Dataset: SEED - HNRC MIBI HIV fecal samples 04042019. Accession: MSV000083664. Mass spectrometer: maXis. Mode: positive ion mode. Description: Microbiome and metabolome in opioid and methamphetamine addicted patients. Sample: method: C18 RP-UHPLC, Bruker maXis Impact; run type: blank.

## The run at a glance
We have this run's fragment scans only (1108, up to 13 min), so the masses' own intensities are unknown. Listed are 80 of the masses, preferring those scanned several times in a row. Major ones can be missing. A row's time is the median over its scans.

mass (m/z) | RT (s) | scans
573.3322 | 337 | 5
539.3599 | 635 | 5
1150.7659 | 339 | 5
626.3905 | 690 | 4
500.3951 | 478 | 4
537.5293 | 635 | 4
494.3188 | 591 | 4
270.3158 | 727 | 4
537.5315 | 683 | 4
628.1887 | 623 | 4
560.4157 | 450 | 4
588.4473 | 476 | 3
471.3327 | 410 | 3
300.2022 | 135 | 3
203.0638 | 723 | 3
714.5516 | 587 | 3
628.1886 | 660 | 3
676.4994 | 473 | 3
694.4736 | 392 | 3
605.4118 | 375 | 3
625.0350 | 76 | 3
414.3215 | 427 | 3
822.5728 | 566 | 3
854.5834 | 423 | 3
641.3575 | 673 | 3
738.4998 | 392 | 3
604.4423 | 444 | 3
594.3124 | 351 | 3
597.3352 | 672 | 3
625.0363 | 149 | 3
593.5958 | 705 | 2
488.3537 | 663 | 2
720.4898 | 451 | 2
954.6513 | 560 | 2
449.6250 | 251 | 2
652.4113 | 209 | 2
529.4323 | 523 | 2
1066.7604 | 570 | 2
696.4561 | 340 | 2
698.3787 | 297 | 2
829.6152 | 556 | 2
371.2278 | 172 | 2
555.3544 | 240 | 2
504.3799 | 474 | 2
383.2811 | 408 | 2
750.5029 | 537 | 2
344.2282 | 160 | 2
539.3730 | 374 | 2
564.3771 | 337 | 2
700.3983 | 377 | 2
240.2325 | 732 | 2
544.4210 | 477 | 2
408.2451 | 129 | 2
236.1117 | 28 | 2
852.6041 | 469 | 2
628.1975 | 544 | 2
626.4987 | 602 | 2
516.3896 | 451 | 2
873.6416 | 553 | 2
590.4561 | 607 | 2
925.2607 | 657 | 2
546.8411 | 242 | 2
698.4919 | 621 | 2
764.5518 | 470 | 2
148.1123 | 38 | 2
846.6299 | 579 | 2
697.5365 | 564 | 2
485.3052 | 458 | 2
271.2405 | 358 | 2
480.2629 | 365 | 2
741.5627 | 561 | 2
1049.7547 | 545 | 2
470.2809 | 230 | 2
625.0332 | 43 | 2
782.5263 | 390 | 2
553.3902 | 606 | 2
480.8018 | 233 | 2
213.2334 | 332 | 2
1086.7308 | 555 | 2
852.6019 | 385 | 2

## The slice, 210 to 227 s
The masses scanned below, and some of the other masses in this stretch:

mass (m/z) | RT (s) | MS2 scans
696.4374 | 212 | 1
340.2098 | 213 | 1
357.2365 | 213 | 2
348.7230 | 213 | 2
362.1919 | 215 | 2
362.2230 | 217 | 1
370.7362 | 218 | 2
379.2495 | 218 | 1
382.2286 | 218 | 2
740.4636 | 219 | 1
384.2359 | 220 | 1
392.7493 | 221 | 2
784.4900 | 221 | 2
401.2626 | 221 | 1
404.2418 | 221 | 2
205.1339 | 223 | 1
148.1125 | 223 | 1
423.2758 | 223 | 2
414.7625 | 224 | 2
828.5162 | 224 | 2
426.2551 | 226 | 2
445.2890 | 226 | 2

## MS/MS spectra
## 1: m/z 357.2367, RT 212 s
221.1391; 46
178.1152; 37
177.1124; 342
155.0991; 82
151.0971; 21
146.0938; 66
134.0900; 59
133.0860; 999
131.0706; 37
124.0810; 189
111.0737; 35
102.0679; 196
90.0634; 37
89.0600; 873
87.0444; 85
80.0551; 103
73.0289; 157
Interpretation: By mass alone: 89.0600 C4H9O2+, 87.0444 C4H7O2+, 73.0289 C3H5O2+. Often a marker: 89.0600 (polyethylene glycol unit); isomers are possible.

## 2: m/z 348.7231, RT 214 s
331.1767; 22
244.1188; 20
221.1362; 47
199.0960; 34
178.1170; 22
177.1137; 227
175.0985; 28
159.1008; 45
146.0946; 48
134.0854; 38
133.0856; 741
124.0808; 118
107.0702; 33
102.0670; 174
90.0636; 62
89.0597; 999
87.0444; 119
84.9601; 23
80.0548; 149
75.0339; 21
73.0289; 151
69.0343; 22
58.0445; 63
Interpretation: By mass alone: 89.0597 C4H9O2+, 87.0444 C4H7O2+, 73.0289 C3H5O2+. Often a marker: 89.0597 (polyethylene glycol unit); isomers are possible.

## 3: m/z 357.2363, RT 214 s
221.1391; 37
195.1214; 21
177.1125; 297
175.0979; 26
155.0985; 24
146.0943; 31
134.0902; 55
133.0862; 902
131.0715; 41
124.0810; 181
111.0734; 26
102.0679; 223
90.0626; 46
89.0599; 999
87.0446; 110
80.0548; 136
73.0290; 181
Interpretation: By mass alone: 89.0599 C4H9O2+, 87.0446 C4H7O2+, 73.0290 C3H5O2+. Often a marker: 89.0599 (polyethylene glycol unit); isomers are possible.

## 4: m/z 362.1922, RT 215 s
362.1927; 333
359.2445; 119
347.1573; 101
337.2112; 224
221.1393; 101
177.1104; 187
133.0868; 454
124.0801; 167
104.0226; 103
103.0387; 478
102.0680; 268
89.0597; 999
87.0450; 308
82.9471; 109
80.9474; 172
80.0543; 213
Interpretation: By mass alone: 103.0387 C4H7O3+, 89.0597 C4H9O2+, 87.0450 C4H7O2+. Often a marker: 89.0597 (polyethylene glycol unit); isomers are possible.

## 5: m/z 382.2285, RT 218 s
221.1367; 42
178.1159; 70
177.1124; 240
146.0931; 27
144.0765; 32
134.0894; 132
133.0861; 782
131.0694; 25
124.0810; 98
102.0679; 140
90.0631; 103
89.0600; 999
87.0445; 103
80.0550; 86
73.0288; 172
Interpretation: By mass alone: 89.0600 C4H9O2+, 87.0445 C4H7O2+, 73.0288 C3H5O2+. Often a marker: 89.0600 (polyethylene glycol unit); isomers are possible.

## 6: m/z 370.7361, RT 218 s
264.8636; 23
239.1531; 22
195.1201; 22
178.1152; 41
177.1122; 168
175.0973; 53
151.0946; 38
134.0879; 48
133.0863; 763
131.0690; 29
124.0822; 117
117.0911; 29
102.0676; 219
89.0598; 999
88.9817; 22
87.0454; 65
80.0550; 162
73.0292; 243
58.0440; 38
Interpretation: By mass alone: 89.0598 C4H9O2+, 87.0454 C4H7O2+, 73.0292 C3H5O2+. Often a marker: 89.0598 (polyethylene glycol unit); isomers are possible.

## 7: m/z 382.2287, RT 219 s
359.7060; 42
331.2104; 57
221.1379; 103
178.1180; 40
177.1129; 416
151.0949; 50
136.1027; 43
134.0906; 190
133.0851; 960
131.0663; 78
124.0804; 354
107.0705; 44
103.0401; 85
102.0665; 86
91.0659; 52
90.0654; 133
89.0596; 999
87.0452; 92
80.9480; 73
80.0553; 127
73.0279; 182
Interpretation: By mass alone: 89.0596 C4H9O2+, 87.0452 C4H7O2+, 73.0279 C3H5O2+. Often a marker: 89.0596 (polyethylene glycol unit); isomers are possible.

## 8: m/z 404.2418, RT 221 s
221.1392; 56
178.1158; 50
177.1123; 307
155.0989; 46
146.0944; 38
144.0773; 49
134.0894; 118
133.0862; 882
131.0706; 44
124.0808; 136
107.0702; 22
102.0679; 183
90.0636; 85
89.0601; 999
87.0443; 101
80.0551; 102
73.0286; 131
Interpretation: Ranked ion formulas (unconfirmed): C23H34NO5+, score 0.26. By mass alone: 89.0601 C4H9O2+, 87.0443 C4H7O2+, 73.0286 C3H5O2+. Often a marker: 89.0601 (polyethylene glycol unit); isomers are possible.

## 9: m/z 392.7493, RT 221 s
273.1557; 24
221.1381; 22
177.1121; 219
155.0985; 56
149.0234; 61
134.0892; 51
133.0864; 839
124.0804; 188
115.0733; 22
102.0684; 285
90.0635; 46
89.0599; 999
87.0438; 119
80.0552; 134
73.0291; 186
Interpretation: By mass alone: 89.0599 C4H9O2+, 87.0438 C4H7O2+, 73.0291 C3H5O2+. Often a marker: 89.0599 (polyethylene glycol unit); isomers are possible.

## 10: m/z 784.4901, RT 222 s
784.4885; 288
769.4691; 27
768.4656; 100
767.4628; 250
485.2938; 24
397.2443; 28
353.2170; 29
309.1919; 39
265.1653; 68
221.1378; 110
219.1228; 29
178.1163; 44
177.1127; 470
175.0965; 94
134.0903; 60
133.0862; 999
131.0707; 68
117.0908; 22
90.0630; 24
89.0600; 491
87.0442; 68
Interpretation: Likely HO-PEG17-OH, OCCOCCOCCOCCOCCOCCOCCOCCOCCOCCOCCOCCOCCOCCOCCOCCOCCO (C34H70O18, [M+NH4]+). Class: Organooxygen compounds.
Candidates for C34H70O18 [M+NH4]+, with the chance of each: HO-PEG17-OH, OCCOCCOCCOCCOCCOCCOCCOCCOCCOCCOCCOCCOCCOCCOCCOCCOCCO 0.81; none of these 0.19
Annotated peaks: 87.0442 C4H7O2+; 89.0600 C4H9O2+; 265.1653 C12H25O6+; 767.4628 C34H71O18+ (loss of NH3); 784.4885 precursor

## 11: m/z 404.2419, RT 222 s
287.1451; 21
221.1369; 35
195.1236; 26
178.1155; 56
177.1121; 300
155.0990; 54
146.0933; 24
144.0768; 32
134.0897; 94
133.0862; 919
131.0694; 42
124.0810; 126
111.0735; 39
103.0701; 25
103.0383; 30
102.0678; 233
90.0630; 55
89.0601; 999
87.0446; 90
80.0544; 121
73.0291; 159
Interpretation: By mass alone: 89.0601 C4H9O2+, 87.0446 C4H7O2+, 73.0291 C3H5O2+. Often a marker: 89.0601 (polyethylene glycol unit); isomers are possible.

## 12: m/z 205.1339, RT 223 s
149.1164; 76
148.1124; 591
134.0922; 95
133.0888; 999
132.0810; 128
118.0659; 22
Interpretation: C12H17N2O+; most likely C12H16N2O as [M+H]+. No structure assigned.
Annotated peaks: 132.0810 C9H10N+ (loss of C3H7NO); 148.1124 C10H14N+ (loss of C2H3NO)

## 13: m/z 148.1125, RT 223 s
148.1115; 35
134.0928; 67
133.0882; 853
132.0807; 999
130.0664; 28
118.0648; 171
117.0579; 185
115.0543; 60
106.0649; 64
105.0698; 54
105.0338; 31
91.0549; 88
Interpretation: Composition C10H14N+; not identified further.
Annotated peaks: 91.0549 C7H7+ (loss of C3H7N); 105.0698 C8H9+ (loss of C2H5N); 106.0649 C7H8N+ (loss of C3H6); 118.0648 C8H8N+ (loss of C2H6); 132.0807 C9H10N+ (loss of CH4); 148.1115 precursor

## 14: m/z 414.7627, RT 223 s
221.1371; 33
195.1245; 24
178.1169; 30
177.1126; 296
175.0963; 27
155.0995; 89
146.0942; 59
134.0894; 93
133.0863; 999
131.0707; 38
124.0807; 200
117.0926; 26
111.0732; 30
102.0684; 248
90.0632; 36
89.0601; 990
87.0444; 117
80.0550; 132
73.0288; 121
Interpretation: By mass alone: 89.0601 C4H9O2+, 87.0444 C4H7O2+, 73.0288 C3H5O2+. Often a marker: 89.0601 (polyethylene glycol unit); isomers are possible.

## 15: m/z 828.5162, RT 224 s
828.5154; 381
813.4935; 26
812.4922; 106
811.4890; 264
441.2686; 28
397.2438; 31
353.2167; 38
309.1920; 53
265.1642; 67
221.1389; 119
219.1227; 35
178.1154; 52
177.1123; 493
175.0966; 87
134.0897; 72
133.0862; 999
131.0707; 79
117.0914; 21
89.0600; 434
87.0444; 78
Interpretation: [M+NH4]+ of C36H74O19; best candidate, uncertain: OCCOCCOCCOCCOCCOCCOCCOCCOCCOCCOCCOCCOCCOCCOCCOCCOCCOCCO. Class: Organooxygen compounds.
Candidates for C36H74O19 [M+NH4]+, with the chance of each: OCCOCCOCCOCCOCCOCCOCCOCCOCCOCCOCCOCCOCCOCCOCCOCCOCCOCCO 0.66; none of these 0.34
Annotated peaks: 87.0444 C4H7O2+; 89.0600 C4H9O2+; 265.1642 C12H25O6+; 309.1920 C14H29O7+; 811.4890 C36H75O19+ (loss of NH3); 828.5154 precursor

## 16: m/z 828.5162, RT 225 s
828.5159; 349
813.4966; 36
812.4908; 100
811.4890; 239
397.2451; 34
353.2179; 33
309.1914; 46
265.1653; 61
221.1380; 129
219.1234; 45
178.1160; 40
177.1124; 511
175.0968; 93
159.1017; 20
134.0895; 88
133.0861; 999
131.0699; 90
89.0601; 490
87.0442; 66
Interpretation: [M+NH4]+ of C36H74O19; best candidate, uncertain: OCCOCCOCCOCCOCCOCCOCCOCCOCCOCCOCCOCCOCCOCCOCCOCCOCCOCCO. Class: Organooxygen compounds.
Candidates for C36H74O19 [M+NH4]+, with the chance of each: OCCOCCOCCOCCOCCOCCOCCOCCOCCOCCOCCOCCOCCOCCOCCOCCOCCOCCO 0.66; none of these 0.34
Annotated peaks: 87.0442 C4H7O2+; 89.0601 C4H9O2+; 219.1234 C10H19O5+; 265.1653 C12H25O6+; 309.1914 C14H29O7+; 811.4890 C36H75O19+ (loss of NH3); 828.5159 precursor

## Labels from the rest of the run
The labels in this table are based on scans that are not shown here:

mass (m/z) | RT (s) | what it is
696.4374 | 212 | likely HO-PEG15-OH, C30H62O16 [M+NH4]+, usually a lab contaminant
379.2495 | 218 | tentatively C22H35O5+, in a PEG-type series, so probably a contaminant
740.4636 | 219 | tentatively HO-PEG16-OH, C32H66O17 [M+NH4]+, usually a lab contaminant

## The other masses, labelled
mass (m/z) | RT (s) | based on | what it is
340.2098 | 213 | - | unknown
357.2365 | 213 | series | probably a PEG-type polymer or detergent, in a series with steps of C2H4O
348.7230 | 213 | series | probably a PEG-type polymer or detergent, in a series with steps of C2H4O
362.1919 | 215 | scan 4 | unknown
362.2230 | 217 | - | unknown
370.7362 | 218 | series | probably a PEG-type polymer or detergent, in a series with steps of C2H4O
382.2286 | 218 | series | probably a PEG-type polymer or detergent, in a series with steps of C2H4O
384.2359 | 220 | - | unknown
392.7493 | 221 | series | probably a PEG-type polymer or detergent, in a series with steps of C2H4O
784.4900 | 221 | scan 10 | likely HO-PEG17-OH, C34H70O18 [M+NH4]+, usually a lab contaminant
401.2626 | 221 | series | probably a PEG-type polymer or detergent, in a series with steps of C2H4O
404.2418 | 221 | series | probably a PEG-type polymer or detergent, in a series with steps of C2H4O
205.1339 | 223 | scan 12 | probably C12H16N2O [M+H]+
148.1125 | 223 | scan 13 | C10H14N+
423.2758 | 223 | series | probably a PEG-type polymer or detergent, in a series with steps of C2H4O
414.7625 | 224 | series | probably a PEG-type polymer or detergent, in a series with steps of C2H4O
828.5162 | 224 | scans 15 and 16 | tentatively OCCOCCOCCOCCOCCOCCOCCOCCOCCOCCOCCOCCOCCOCCOCCOCCOCCOCCO, C36H74O19 [M+NH4]+, usually a lab contaminant
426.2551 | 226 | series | probably a PEG-type polymer or detergent, in a series with steps of C2H4O
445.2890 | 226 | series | probably a PEG-type polymer or detergent, in a series with steps of C2H4O